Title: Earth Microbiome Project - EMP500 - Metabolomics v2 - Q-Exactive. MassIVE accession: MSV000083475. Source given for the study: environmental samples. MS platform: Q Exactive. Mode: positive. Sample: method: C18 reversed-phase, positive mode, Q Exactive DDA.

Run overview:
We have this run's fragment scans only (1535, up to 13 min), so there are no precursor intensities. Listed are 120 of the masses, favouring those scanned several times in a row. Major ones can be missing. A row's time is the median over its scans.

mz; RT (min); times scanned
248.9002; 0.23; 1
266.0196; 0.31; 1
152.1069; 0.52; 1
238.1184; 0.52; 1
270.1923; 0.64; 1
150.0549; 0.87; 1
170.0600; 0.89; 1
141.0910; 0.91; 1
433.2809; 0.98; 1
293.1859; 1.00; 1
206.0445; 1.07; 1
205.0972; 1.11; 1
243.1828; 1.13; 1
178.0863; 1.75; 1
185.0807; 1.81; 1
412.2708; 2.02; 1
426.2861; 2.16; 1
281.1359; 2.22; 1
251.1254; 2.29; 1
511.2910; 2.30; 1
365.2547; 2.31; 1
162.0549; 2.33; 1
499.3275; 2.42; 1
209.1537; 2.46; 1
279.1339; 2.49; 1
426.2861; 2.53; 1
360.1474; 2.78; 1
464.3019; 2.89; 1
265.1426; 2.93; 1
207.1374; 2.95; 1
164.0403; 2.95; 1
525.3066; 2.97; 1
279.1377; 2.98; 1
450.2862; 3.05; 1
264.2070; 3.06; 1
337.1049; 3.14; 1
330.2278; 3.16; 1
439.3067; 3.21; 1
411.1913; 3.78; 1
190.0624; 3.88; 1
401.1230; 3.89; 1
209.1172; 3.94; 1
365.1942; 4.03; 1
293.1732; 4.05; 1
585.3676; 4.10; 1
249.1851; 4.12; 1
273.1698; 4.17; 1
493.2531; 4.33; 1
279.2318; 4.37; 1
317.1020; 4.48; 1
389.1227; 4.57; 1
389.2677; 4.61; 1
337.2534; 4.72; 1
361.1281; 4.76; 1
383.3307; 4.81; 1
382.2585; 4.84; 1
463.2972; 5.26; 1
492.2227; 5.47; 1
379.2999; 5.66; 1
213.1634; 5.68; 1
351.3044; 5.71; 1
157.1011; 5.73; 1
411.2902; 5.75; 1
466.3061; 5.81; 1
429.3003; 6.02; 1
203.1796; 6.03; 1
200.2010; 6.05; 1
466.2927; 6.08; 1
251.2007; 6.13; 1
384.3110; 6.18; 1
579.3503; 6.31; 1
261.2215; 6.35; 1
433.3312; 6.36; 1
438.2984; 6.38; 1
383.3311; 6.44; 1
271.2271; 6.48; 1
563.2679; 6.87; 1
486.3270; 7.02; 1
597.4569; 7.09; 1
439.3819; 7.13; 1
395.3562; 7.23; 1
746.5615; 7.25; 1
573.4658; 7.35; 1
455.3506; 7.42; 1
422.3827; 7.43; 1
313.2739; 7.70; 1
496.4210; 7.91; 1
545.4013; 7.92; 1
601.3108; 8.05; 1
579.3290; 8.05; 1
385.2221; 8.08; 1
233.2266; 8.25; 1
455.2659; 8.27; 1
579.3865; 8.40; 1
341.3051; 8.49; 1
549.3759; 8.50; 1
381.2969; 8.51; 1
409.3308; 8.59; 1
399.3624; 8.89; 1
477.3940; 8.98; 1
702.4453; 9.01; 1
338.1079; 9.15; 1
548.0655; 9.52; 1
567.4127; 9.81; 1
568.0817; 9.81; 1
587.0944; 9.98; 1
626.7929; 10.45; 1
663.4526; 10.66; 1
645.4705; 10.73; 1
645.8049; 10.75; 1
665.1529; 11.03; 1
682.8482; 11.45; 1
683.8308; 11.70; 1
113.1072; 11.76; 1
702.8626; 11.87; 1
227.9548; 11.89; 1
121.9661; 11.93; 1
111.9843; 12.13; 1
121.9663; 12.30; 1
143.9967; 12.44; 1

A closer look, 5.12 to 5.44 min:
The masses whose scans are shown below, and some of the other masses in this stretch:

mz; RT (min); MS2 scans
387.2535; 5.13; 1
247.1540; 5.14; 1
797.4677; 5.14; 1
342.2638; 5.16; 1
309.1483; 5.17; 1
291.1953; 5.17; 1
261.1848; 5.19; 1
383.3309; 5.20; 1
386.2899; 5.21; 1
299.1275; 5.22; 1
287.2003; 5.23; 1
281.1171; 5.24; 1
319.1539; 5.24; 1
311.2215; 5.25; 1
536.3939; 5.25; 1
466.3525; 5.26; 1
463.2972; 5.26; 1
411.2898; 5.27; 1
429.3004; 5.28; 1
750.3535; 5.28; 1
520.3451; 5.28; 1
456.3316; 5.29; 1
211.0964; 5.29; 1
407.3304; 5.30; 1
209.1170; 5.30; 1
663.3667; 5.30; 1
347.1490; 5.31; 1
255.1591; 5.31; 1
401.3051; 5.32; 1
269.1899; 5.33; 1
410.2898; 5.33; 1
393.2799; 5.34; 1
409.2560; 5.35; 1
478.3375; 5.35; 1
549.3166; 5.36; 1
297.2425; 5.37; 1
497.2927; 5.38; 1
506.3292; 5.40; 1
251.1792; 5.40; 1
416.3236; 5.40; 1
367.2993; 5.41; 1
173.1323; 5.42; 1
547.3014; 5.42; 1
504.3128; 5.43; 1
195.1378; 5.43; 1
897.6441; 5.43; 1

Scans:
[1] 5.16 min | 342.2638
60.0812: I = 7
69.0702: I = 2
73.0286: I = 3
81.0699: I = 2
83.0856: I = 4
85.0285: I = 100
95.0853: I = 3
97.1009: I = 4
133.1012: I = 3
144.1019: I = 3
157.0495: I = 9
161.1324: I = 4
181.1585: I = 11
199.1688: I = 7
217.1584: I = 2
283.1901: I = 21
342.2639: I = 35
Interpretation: acylcarnitine; CAR 12:1; C19H35NO4; [M+H]+. The chain is known only by its carbons and double bonds.
Peaks:
60.0812 C3H10N+
83.0856 C6H11+
85.0285 C4H5O2+
157.0495 C7H9O4+
181.1585 C12H21O+
199.1688 C12H23O2+
283.1901 C16H27O4+ (loss of C3H9N)
342.2639 precursor

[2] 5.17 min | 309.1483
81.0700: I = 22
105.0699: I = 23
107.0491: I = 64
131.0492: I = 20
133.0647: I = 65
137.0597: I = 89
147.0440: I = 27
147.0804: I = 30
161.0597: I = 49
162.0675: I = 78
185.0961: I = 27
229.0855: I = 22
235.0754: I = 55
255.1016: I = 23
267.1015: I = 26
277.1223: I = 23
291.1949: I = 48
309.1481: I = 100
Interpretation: The ion is C20H21O3+. Estimated probability 0.98.
Peaks:
81.0700 C6H9+
105.0699 C8H9+
107.0491 C7H7O+
131.0492 C9H7O+
133.0647 C9H9O+
137.0597 C8H9O2+
147.0440 C9H7O2+
147.0804 C10H11O+
161.0597 C10H9O2+
162.0675 C10H10O2+•
185.0961 C13H13O+
229.0855 C14H13O3+ (loss of C6H8)
235.0754 C16H11O2+ (loss of C4H10O)
255.1016 C16H15O3+ (loss of C4H6)
267.1015 C17H15O3+ (loss of C3H6)
277.1223 C19H17O2+ (loss of CH4O)
309.1481 precursor

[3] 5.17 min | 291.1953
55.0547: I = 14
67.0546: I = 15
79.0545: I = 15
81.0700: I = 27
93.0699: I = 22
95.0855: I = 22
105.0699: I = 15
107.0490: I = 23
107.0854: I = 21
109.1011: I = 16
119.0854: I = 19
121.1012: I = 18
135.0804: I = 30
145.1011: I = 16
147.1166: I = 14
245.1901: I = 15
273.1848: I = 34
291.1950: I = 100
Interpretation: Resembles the [M+H]+ spectrum of FA 18:4 (m/z 277.2162); the precursor differs by +O -H2. That gives C18H26O3 ([M+H]+). Probably CH2 oxidized to a carbonyl; the site is not known. Treat the relationship as a lead only.
Peaks:
55.0547 C4H7+
67.0546 C5H7+
79.0545 C6H7+
81.0700 C6H9+
93.0699 C7H9+
95.0855 C7H11+
105.0699 C8H9+
107.0490 C7H7O+
107.0854 C8H11+
109.1011 C8H13+
119.0854 C9H11+
121.1012 C9H13+
135.0804 C9H11O+
145.1011 C11H13+
147.1166 C11H15+
273.1848 C18H25O2+ (loss of H2O)
291.1950 precursor

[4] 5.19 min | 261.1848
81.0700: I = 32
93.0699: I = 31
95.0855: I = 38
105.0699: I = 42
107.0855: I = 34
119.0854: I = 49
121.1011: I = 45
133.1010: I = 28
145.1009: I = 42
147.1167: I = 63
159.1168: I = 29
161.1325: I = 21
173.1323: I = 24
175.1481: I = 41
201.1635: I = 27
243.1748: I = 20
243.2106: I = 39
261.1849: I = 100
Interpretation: The ion is C17H25O2+. Estimated probability 0.99.
Peaks:
81.0700 C6H9+
93.0699 C7H9+
95.0855 C7H11+
105.0699 C8H9+
107.0855 C8H11+
119.0854 C9H11+
121.1011 C9H13+
133.1010 C10H13+
145.1009 C11H13+
147.1167 C11H15+
159.1168 C12H15+
161.1325 C12H17+
173.1323 C13H17+ (loss of C4H8O2)
175.1481 C13H19+ (loss of C4H6O2)
201.1635 C15H21+ (loss of C2H4O2)
243.1748 C17H23O+ (loss of H2O)
261.1849 precursor

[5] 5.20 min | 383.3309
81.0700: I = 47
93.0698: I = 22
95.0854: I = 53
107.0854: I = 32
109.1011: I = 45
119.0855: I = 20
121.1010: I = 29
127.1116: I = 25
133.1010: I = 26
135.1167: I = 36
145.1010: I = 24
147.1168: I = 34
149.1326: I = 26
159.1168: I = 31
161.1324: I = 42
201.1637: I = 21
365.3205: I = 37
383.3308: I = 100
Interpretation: The ion is C27H43O+. Estimated probability 0.98. Class: Steroids and steroid derivatives.
Ranked candidates:
0.08 24-oxocholesterol (LMST01010133), CC(C)C(=O)CCC(C)C1CCC2C3CC=C4CC(O)CCC4(C)C3CCC12C as [M+H-H2O]+
0.06 CC(CCCC1(O)CC1)C1CCC2C3CC=C4CC(O)CCC4(C)C3CCC12C as [M+H-H2O]+
0.05 Dihydroxycholesterol, CC(CCCC(C)C1CCC2C3CC=C4CC(O)CCC4(C)C3CCC12C)C(O)O as [M+H-2H2O]+
0.04 25-epoxycholesterol, CC(CCC1OC1(C)C)C1CCC2C3CC=C4CC(O)CCC4(C)C3CCC12C as [M+H-H2O]+
0.03 CC(CCC(=O)C(C)(C)O)C1CCC2C3CC=C4CCCCC4(C)C3CCC12C as [M+H-H2O]+ (in silico)
0.74 other
Peaks:
81.0700 C6H9+
93.0698 C7H9+
95.0854 C7H11+
107.0854 C8H11+
109.1011 C8H13+
119.0855 C9H11+
121.1010 C9H13+
127.1116 C8H15O+
133.1010 C10H13+
135.1167 C10H15+
145.1010 C11H13+
147.1168 C11H15+
149.1326 C11H17+
159.1168 C12H15+
161.1324 C12H17+
201.1637 C15H21+
365.3205 C27H41+ (loss of H2O)
383.3308 precursor

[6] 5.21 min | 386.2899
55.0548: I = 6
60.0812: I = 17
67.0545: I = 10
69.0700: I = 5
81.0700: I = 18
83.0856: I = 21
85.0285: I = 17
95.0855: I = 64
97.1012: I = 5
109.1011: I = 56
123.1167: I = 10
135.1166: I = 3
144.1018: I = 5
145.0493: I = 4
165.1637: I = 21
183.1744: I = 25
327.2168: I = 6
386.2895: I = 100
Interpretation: C21H40NO5+; most likely C21H39NO5 as [M+H]+. No structure assigned. Estimated probability 0.82.
Peaks:
55.0548 C4H7+
60.0812 C3H10N+
67.0545 C5H7+
69.0700 C5H9+
81.0700 C6H9+
83.0856 C6H11+
85.0285 C4H5O2+
95.0855 C7H11+
97.1012 C7H13+
109.1011 C8H13+
123.1167 C9H15+
135.1166 C10H15+
144.1018 C7H14NO2+
145.0493 C6H9O4+
165.1637 C12H21+
183.1744 C12H23O+
327.2168 C18H31O5+ (loss of C3H9N)
386.2895 precursor

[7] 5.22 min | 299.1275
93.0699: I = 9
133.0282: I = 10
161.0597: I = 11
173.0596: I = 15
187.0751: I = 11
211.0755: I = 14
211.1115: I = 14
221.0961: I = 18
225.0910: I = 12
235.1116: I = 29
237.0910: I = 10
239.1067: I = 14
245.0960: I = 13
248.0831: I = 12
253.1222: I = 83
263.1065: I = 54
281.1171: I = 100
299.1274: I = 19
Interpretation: C18H19O4+; most likely C18H18O4 as [M+H]+. No structure assigned. Estimated probability 0.82.
Ranked candidates:
0.36 7C-Aglycone, CC(=CCC1=C(C)C(=O)c2ccccc2C1=O)CCC(=O)O as [M+H]+
0.17 CC1=C(CCC2(C)CCC(=O)O2)C(=O)c2ccccc2C1=O as [M+H]+
0.05 CC1=C(CCC(C)(O)CCC(=O)O)C(=O)c2ccccc2C1=O as [M+H-H2O]+
0.04 CC1=COC2c3ccc4c(c3C(=O)C(=O)C12)CCCC4(C)O as [M+H]+
0.38 other
Peaks:
93.0699 C7H9+
133.0282 C8H5O2+
161.0597 C10H9O2+
173.0596 C11H9O2+
187.0751 C12H11O2+
211.0755 C14H11O2+ (loss of C4H8O2)
211.1115 C15H15O+ (loss of C3H4O3)
221.0961 C16H13O+ (loss of C2H6O3)
225.0910 C15H13O2+ (loss of C3H6O2)
235.1116 C17H15O+ (loss of CH2O2 + H2O)
237.0910 C16H13O2+ (loss of C2H6O2)
239.1067 C16H15O2+ (loss of C2H4O2)
245.0960 C18H13O+ (loss of 3 H2O)
248.0831 C17H12O2+•
253.1222 C17H17O2+ (loss of CH2O2)
263.1065 C18H15O2+ (loss of 2 H2O)
281.1171 C18H17O3+ (loss of H2O)
299.1274 precursor

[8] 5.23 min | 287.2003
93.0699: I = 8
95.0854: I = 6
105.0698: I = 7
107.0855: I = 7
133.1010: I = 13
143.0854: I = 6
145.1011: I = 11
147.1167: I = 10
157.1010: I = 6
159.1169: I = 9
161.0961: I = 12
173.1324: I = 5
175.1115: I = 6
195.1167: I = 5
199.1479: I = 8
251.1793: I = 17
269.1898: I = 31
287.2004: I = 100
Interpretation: The ion is C19H27O2+. Estimated probability 1.00.
Peaks:
93.0699 C7H9+
95.0854 C7H11+
105.0698 C8H9+
107.0855 C8H11+
133.1010 C10H13+
143.0854 C11H11+
145.1011 C11H13+
147.1167 C11H15+
157.1010 C12H13+
159.1169 C12H15+
161.0961 C11H13O+
173.1324 C13H17+
175.1115 C12H15O+
199.1479 C15H19+ (loss of C4H8O2)
251.1793 C19H23+ (loss of 2 H2O)
269.1898 C19H25O+ (loss of H2O)
287.2004 precursor

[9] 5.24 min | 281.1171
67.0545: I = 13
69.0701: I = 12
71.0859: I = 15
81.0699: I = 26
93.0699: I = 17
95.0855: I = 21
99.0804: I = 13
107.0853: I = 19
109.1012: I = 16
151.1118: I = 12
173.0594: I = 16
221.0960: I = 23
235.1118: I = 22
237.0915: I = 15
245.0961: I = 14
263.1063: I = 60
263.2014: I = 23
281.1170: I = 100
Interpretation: Appears at about the same time as scan 7, and together they fit one molecule, C18H18O4, as [M+H]+ there and [M+H-H2O]+ here. So this ion is probably C18H17O3+.
Peaks:
67.0545 C5H7+
69.0701 C5H9+
81.0699 C6H9+
93.0699 C7H9+
95.0855 C7H11+
99.0804 C6H11O+
107.0853 C8H11+
173.0594 C11H9O2+
221.0960 C16H13O+ (loss of C2H4O2)
235.1118 C17H15O+ (loss of CH2O2)
237.0915 C16H13O2+ (loss of C2H4O)
245.0961 C18H13O+ (loss of 2 H2O)
263.1063 C18H15O2+ (loss of H2O)
281.1170 precursor

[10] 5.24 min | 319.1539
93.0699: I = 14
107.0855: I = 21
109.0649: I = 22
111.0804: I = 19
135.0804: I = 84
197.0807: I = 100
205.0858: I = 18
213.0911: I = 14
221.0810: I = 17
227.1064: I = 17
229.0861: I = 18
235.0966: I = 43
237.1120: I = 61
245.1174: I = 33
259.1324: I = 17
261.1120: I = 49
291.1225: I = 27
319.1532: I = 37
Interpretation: C18H23O5+; most likely C18H22O5 as [M+H]+. No structure assigned. Estimated probability 0.76.
Peaks:
93.0699 C7H9+
107.0855 C8H11+
109.0649 C7H9O+
111.0804 C7H11O+
135.0804 C9H11O+
197.0807 C10H13O4+
205.0858 C12H13O3+
213.0911 C14H13O2+
221.0810 C12H13O4+ (loss of C6H10O)
227.1064 C15H15O2+ (loss of C3H8O3)
229.0861 C14H13O3+ (loss of C4H10O2)
235.0966 C13H15O4+ (loss of C5H8O)
237.1120 C13H17O4+ (loss of C5H6O)
245.1174 C15H17O3+ (loss of C3H6O2)
259.1324 C16H19O3+ (loss of C2H4O2)
261.1120 C15H17O4+ (loss of C3H6O)
291.1225 C16H19O5+ (loss of C2H4)
319.1532 precursor

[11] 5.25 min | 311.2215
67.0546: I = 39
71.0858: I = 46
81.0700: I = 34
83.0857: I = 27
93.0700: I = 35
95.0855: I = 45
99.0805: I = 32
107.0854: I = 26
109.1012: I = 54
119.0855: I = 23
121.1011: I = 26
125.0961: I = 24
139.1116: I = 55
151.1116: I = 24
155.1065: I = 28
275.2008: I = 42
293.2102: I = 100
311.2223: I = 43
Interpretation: The ion is C18H31O4+. Estimated probability 1.00.
Peaks:
67.0546 C5H7+
71.0858 C5H11+
81.0700 C6H9+
83.0857 C6H11+
93.0700 C7H9+
95.0855 C7H11+
99.0805 C6H11O+
107.0854 C8H11+
109.1012 C8H13+
119.0855 C9H11+
121.1011 C9H13+
125.0961 C8H13O+
139.1116 C9H15O+
151.1116 C10H15O+
155.1065 C9H15O2+
275.2008 C18H27O2+ (loss of 2 H2O)
293.2102 C18H29O3+ (loss of H2O)
311.2223 precursor

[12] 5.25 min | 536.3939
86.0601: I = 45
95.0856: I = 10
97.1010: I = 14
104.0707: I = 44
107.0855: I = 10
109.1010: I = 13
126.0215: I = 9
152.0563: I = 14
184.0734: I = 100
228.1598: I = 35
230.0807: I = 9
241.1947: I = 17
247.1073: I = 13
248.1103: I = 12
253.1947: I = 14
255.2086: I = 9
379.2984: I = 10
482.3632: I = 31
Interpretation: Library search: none. No formula scored well. Mass differences fit 3 H2O to 482.3632. Small ions: 109.1010 C8H13+, 107.0855 C8H11+, 104.0707 C4H10NO2+, 97.1010 C7H13+, 95.0856 C7H11+, 86.0601 C4H8NO+.

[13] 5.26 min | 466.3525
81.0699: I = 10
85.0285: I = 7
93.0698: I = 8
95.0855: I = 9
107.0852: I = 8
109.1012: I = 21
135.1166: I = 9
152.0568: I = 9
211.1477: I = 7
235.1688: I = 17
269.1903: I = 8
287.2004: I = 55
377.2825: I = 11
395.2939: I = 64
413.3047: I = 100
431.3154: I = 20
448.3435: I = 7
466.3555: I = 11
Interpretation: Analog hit: trihydroxycholestanoic acid | CC(CCCC(C)C1CCC2C3C(O)CC4CC(O)CCC4(C)C3CC(O)C12C)C(=O)O | [M+NH4]+ | delta -2.0157 | -H2. Formula C27H44O5, [M+NH4]+. The link is tentative.
Peaks:
81.0699 C6H9+
93.0698 C7H9+
95.0855 C7H11+
107.0852 C8H11+
109.1012 C8H13+
135.1166 C10H15+
211.1477 C16H19+
235.1688 C15H23O2+
377.2825 C27H37O+
395.2939 C27H39O2+
413.3047 C27H41O3+ (loss of 2 H2O + NH3)
431.3154 C27H43O4+ (loss of H2O + NH3)
466.3555 precursor

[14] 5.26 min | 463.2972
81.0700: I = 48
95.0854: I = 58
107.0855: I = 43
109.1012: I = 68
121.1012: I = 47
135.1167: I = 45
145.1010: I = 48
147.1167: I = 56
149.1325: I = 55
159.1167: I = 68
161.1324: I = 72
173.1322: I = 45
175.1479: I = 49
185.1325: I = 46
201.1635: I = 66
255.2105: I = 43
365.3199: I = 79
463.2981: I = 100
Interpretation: Ion formula probably C27H44O4P+. Estimated probability 0.69.
Peaks:
81.0700 C6H9+
95.0854 C7H11+
107.0855 C8H11+
109.1012 C8H13+
121.1012 C9H13+
135.1167 C10H15+
145.1010 C11H13+
147.1167 C11H15+
149.1325 C11H17+
159.1167 C12H15+
161.1324 C12H17+
173.1322 C13H17+
175.1479 C13H19+
185.1325 C14H17+
201.1635 C15H21+
255.2105 C19H27+
365.3199 C27H41+ (loss of H3PO4)
463.2981 precursor

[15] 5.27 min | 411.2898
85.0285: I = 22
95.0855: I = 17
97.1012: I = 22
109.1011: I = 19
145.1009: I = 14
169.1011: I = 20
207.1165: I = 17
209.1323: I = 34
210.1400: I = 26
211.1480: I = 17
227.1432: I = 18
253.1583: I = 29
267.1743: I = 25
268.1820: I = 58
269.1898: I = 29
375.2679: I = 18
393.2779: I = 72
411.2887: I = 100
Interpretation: The ion is C27H39O3+. Estimated probability 0.99. Class: Steroids and steroid derivatives.
Peaks:
85.0285 C4H5O2+
95.0855 C7H11+
97.1012 C7H13+
109.1011 C8H13+
145.1009 C11H13+
169.1011 C13H13+
207.1165 C16H15+
209.1323 C16H17+
210.1400 C16H18+•
211.1480 C16H19+
227.1432 C16H19O+
253.1583 C18H21O+
267.1743 C19H23O+
268.1820 C19H24O+•
269.1898 C19H25O+
375.2679 C27H35O+ (loss of 2 H2O)
393.2779 C27H37O2+ (loss of H2O)
411.2887 precursor

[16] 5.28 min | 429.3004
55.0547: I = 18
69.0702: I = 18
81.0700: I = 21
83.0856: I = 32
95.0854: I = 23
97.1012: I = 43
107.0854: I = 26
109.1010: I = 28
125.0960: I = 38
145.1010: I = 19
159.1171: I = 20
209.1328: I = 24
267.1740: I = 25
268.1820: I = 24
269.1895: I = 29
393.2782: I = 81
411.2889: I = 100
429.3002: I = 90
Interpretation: The ion is C27H41O4+. Estimated probability 0.99.
Peaks:
55.0547 C4H7+
69.0702 C5H9+
81.0700 C6H9+
83.0856 C6H11+
95.0854 C7H11+
97.1012 C7H13+
107.0854 C8H11+
109.1010 C8H13+
125.0960 C8H13O+
145.1010 C11H13+
159.1171 C12H15+
209.1328 C16H17+
267.1740 C19H23O+
268.1820 C19H24O+•
269.1895 C19H25O+
393.2782 C27H37O2+ (loss of 2 H2O)
411.2889 C27H39O3+ (loss of H2O)
429.3002 precursor

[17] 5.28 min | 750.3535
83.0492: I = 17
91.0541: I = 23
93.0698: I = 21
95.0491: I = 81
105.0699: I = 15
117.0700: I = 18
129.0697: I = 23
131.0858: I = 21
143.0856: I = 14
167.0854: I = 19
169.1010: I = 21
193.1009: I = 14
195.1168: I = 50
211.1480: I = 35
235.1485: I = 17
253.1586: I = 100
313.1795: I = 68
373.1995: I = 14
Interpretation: C34H56NO17+; most likely C34H52O17 as [M+NH4]+. No structure assigned. Estimated probability 0.75.
Peaks:
83.0492 C5H7O+
91.0541 C7H7+
93.0698 C7H9+
95.0491 C6H7O+
105.0699 C8H9+
117.0700 C9H9+
129.0697 C10H9+
131.0858 C10H11+
143.0856 C11H11+
167.0854 C13H11+
169.1010 C13H13+
193.1009 C15H13+
195.1168 C15H15+
211.1480 C16H19+
235.1485 C18H19+
253.1586 C18H21O+
313.1795 C20H25O3+

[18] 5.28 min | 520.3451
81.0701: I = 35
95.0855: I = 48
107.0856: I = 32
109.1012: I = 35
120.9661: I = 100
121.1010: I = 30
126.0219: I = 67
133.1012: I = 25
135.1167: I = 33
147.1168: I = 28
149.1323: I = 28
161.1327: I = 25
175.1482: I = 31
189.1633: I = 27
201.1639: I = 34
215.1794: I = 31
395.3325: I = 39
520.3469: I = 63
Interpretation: Ion formula probably C30H50NO4S+. Estimated probability 0.70. Class: Steroids and steroid derivatives.
Ranked candidates for C30H53NO6S [M+H-2H2O]+:
0.07 CC(CCC(C)C1CCC2C3C(O)CC4CC(O)CCC4(C)C3CCC12C)C(C)C(=O)NCCS(=O)(=O)O (in silico)
0.05 CCC1C2CC(O)CCC2(C)C2CCC3(C)C(C(C)CC(C)C(=O)NCCS(=O)(=O)O)CCC3C2C1(C)O
0.04 CC(C)C(CCC(C)C1CCC2C3C(O)CC4CC(O)CCC4(C)C3CCC12C)C(=O)NCCS(=O)(=O)O (in silico)
0.84 other
Peaks:
81.0701 C6H9+
95.0855 C7H11+
107.0856 C8H11+
109.1012 C8H13+
121.1010 C9H13+
126.0219 C2H8NO3S+
133.1012 C10H13+
135.1167 C10H15+
147.1168 C11H15+
149.1323 C11H17+
161.1327 C12H17+
175.1482 C13H19+
189.1633 C14H21+
201.1639 C15H21+
215.1794 C16H23+
520.3469 precursor

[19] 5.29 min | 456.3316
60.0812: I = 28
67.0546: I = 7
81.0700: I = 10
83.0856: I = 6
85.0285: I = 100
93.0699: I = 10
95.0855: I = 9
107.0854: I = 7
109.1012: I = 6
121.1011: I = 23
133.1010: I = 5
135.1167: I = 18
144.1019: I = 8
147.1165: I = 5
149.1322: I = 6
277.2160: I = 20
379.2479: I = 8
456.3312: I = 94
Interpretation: Fragments are those of a acylcarnitine. Mass fits CAR 18:2;O2, C25H45NO6, as [M+H]+. Only the carbons, unsaturation and extra oxygens of the chain are known.
Peaks:
60.0812 C3H10N+
67.0546 C5H7+
81.0700 C6H9+
83.0856 C6H11+
85.0285 C4H5O2+
93.0699 C7H9+
95.0855 C7H11+
107.0854 C8H11+
109.1012 C8H13+
121.1011 C9H13+
133.1010 C10H13+
135.1167 C10H15+
144.1019 C7H14NO2+
147.1165 C11H15+
149.1322 C11H17+
277.2160 C18H29O2+
379.2479 C22H35O5+
456.3312 precursor

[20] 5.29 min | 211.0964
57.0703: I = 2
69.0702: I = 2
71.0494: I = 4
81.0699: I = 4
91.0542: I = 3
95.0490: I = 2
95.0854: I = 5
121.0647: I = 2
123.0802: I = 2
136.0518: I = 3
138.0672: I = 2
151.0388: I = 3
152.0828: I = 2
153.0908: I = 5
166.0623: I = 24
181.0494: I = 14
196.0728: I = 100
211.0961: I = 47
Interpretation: The ion is C11H15O4+. Estimated probability 1.00.
Peaks:
71.0494 C4H7O+
95.0854 C7H11+
153.0908 C9H13O2+ (loss of C2H2O2)
166.0623 C9H10O3+•
181.0494 C9H9O4+ (loss of C2H6)
196.0728 C10H12O4+•
211.0961 precursor

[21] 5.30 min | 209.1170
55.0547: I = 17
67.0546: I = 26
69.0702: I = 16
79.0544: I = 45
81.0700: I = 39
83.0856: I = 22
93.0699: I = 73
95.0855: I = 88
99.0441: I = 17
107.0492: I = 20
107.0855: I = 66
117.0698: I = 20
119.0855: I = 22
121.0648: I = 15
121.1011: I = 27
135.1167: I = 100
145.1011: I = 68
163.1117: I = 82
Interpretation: Level 3: related to the [M+H]+ ion of Dihydroactinidiolide, CC1(C)CCCC2(C)OC(=O)C=C12, with +CO (+27.9949 Da). So [M+H]+ of C12H16O3. The formula is firmer than the structure.
Peaks:
55.0547 C4H7+
67.0546 C5H7+
69.0702 C5H9+
79.0544 C6H7+
81.0700 C6H9+
93.0699 C7H9+
95.0855 C7H11+
107.0492 C7H7O+
107.0855 C8H11+
117.0698 C9H9+ (loss of C3H8O3)
119.0855 C9H11+ (loss of C3H6O3)
121.0648 C8H9O+ (loss of C4H8O2)
121.1011 C9H13+ (loss of C3H4O3)
135.1167 C10H15+ (loss of C2H2O3)
145.1011 C11H13+ (loss of CH2O2 + H2O)
163.1117 C11H15O+ (loss of CH2O2)

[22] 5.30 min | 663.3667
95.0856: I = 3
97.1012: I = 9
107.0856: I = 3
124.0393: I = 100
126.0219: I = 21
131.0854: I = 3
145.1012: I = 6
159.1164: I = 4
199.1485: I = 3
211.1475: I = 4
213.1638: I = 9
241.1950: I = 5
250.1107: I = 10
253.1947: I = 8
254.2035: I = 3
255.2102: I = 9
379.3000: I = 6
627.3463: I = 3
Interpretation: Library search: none. No formula scored well. Small ions: 145.1012 C11H13+, 124.0393 C6H6NO2+, 97.1012 C7H13+.

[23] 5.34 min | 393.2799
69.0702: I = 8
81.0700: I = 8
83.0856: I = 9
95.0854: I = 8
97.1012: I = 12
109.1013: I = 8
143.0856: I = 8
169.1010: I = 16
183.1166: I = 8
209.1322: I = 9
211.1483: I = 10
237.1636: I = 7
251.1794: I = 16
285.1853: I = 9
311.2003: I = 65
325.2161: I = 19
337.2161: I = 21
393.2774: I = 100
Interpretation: Ion formula probably C27H37O2+. May be an in-source fragment. Estimated probability 0.55.
Peaks:
69.0702 C5H9+
81.0700 C6H9+
83.0856 C6H11+
95.0854 C7H11+
97.1012 C7H13+
109.1013 C8H13+
143.0856 C11H11+
169.1010 C13H13+
183.1166 C14H15+
209.1322 C16H17+
211.1483 C16H19+
237.1636 C18H21+
251.1794 C19H23+
285.1853 C19H25O2+
311.2003 C21H27O2+ (loss of C6H10)
325.2161 C22H29O2+ (loss of C5H8)
337.2161 C23H29O2+ (loss of C4H8)
393.2774 precursor

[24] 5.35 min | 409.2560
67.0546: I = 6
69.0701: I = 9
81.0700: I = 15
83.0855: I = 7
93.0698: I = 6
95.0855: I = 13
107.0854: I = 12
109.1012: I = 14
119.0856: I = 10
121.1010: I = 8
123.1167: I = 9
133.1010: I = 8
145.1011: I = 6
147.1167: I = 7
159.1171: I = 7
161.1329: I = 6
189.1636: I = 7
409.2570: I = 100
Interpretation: The ion is C21H38NaO6+. This ion alone may not settle the call. Estimated probability 0.90.
Peaks:
67.0546 C5H7+
69.0701 C5H9+
81.0700 C6H9+
83.0855 C6H11+
93.0698 C7H9+
95.0855 C7H11+
107.0854 C8H11+
109.1012 C8H13+
119.0856 C9H11+
121.1010 C9H13+
123.1167 C9H15+
133.1010 C10H13+
145.1011 C11H13+
147.1167 C11H15+
159.1171 C12H15+
161.1329 C12H17+
189.1636 C14H21+
409.2570 precursor

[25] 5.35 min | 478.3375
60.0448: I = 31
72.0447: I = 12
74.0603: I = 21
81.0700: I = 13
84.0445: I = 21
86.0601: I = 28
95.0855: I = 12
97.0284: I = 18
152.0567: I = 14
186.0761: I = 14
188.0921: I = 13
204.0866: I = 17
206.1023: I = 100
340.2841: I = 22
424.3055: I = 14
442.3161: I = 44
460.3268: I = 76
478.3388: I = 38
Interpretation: C24H48NO8+; most likely C24H47NO8 as [M+H]+. No structure assigned. Estimated probability 0.94.
Peaks:
60.0448 C2H6NO+
72.0447 C3H6NO+
74.0603 C3H8NO+
81.0700 C6H9+
84.0445 C4H6NO+
86.0601 C4H8NO+
95.0855 C7H11+
97.0284 C5H5O2+
186.0761 C8H12NO4+
188.0921 C8H14NO4+
204.0866 C8H14NO5+
206.1023 C8H16NO5+
340.2841 C20H38NO3+
424.3055 C24H42NO5+ (loss of 3 H2O)
442.3161 C24H44NO6+ (loss of 2 H2O)
460.3268 C24H46NO7+ (loss of H2O)
478.3388 precursor

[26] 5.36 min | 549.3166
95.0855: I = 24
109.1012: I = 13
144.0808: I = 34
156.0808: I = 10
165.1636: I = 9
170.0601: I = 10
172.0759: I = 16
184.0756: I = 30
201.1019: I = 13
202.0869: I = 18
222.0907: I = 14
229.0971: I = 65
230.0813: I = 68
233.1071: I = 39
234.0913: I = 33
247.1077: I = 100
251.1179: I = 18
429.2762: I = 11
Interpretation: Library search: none. Formula candidates: C29H45N2O8+, score 0.58. Under C29H45N2O8+: peaks explained: 429.2762 C25H37N2O4+, 251.1179 C16H15N2O+, 247.1077 C13H15N2O3+, 234.0913 C16H12NO+, 233.1071 C16H13N2+, 230.0813 C13H12NO3+, 229.0971 C13H13N2O2+, 222.0907 C15H12NO+, 202.0869 C12H12NO2+, 201.1019 C12H13N2O+, 184.0756 C12H10NO+, 172.0759 C11H10NO+, 170.0601 C11H8NO+, 165.1636 C12H21+, 156.0808 C11H10N+, 144.0808 C10H10N+, 109.1012 C8H13+, 95.0855 C7H11+.

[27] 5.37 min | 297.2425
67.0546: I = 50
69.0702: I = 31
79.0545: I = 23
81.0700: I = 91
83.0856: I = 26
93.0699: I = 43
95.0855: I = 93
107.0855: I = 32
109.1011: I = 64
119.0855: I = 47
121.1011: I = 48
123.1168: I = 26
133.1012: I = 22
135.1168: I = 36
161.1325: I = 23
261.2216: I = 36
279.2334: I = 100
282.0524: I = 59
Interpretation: The ion is C18H33O3+. Estimated probability 1.00.
Peaks:
67.0546 C5H7+
69.0702 C5H9+
79.0545 C6H7+
81.0700 C6H9+
83.0856 C6H11+
93.0699 C7H9+
95.0855 C7H11+
107.0855 C8H11+
109.1011 C8H13+
119.0855 C9H11+
121.1011 C9H13+
123.1168 C9H15+
133.1012 C10H13+
135.1168 C10H15+
161.1325 C12H17+
261.2216 C18H29O+ (loss of 2 H2O)

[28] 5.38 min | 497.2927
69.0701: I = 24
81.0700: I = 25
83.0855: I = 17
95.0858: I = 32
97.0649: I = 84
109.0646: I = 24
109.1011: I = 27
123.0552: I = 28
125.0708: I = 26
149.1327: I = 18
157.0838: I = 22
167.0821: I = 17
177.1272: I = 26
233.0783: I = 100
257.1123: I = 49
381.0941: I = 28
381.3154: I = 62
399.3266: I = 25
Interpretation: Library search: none. No formula scored well. Small ions: 149.1327 C11H17+, 125.0708 C6H9N2O+, 123.0552 C6H7N2O+, 109.1011 C8H13+, 109.0646 C7H9O+, 97.0649 C6H9O+, 95.0858 C7H11+, 83.0855 C6H11+, 81.0700 C6H9+, 69.0701 C5H9+.

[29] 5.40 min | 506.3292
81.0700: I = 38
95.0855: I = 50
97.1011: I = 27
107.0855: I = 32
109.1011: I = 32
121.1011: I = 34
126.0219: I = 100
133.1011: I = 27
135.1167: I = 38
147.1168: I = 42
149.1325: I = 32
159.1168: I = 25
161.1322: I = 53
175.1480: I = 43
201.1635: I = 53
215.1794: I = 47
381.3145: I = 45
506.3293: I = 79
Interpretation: [M+H-2H2O]+ of C29H51NO6S; a weak lead is 3alpha,7alpha-dihydroxy-5beta-cholestan-26-oyl taurine, CC(CCCC(C)C1CCC2C3C(O)CC4CC(O)CCC4(C)C3CCC12C)C(=O)NCCS(=O)(=O)O or something close to it. Estimated probability 0.51. Class: Steroids and steroid derivatives.
Ranked candidates for C29H51NO6S [M+H-2H2O]+:
0.39 3alpha,7alpha-dihydroxy-5beta-cholestan-26-oyl taurine, CC(CCCC(C)C1CCC2C3C(O)CC4CC(O)CCC4(C)C3CCC12C)C(=O)NCCS(=O)(=O)O
0.61 other
Peaks:
81.0700 C6H9+
95.0855 C7H11+
97.1011 C7H13+
107.0855 C8H11+
109.1011 C8H13+
121.1011 C9H13+
126.0219 C2H8NO3S+
133.1011 C10H13+
135.1167 C10H15+
147.1168 C11H15+
149.1325 C11H17+
159.1168 C12H15+
161.1322 C12H17+
175.1480 C13H19+
201.1635 C15H21+
215.1794 C16H23+
381.3145 C27H41O+
506.3293 precursor

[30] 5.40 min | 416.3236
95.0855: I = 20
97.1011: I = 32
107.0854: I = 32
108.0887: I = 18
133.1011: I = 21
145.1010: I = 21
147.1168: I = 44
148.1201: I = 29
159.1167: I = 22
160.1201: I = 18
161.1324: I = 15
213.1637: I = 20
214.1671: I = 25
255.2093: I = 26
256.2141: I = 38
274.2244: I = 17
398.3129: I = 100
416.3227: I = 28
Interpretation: The ion is C27H43O3+. What was isolated is the M+1 isotope of that ion.

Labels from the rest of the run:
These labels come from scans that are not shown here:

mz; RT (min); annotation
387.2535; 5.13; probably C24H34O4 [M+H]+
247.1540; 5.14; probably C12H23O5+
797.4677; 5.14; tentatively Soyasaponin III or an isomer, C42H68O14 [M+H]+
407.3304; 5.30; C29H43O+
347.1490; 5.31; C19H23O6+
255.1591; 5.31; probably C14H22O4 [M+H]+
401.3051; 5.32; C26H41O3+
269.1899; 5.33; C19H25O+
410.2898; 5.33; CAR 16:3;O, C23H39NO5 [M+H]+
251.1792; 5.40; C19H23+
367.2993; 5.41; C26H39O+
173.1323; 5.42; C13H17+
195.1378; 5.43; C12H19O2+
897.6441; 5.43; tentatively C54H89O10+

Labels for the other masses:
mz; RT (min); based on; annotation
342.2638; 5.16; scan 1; CAR 12:1, C19H35NO4 [M+H]+
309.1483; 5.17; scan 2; C20H21O3+
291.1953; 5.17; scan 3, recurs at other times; probably C18H26O3 [M+H]+ (perhaps background, or a peak's tail)
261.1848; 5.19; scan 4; C17H25O2+
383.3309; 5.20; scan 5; C27H43O+
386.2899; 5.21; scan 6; probably C21H39NO5 [M+H]+
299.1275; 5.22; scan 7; probably C18H18O4 [M+H]+
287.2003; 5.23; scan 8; C19H27O2+
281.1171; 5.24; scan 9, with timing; probably [M+H-H2O]+ of the molecule that gives 299.1275 (C18H18O4)
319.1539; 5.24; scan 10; probably C18H22O5 [M+H]+
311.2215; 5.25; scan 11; C18H31O4+
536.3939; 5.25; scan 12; not assigned
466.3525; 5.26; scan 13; probably C27H44O5 [M+NH4]+
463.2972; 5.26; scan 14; tentatively C27H44O4P+
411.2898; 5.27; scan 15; C27H39O3+
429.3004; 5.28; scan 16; C27H41O4+
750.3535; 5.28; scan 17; probably C34H52O17 [M+NH4]+
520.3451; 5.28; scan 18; tentatively C30H50NO4S+
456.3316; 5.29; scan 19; CAR 18:2;O2, C25H45NO6 [M+H]+
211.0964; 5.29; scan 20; C11H15O4+
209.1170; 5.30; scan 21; probably C12H16O3 [M+H]+
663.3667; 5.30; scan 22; not assigned
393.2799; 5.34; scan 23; tentatively C27H37O2+
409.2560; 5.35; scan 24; probably C21H38NaO6+
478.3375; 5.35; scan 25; probably C24H47NO8 [M+H]+
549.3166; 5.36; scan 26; not assigned
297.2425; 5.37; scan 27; C18H33O3+
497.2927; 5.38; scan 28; not assigned
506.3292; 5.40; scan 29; tentatively 3alpha,7alpha-dihydroxy-5beta-cholestan-26-oyl taurine or an isomer, C29H51NO6S [M+H-2H2O]+
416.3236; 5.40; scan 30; perhaps an isotope peak of C27H43O3+
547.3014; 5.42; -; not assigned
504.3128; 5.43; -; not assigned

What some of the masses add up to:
- At 5.22 min, 2 masses probably come from one molecule, C18H18O4: 299.1275 [M+H]+ and 281.1171 [M+H-H2O]+.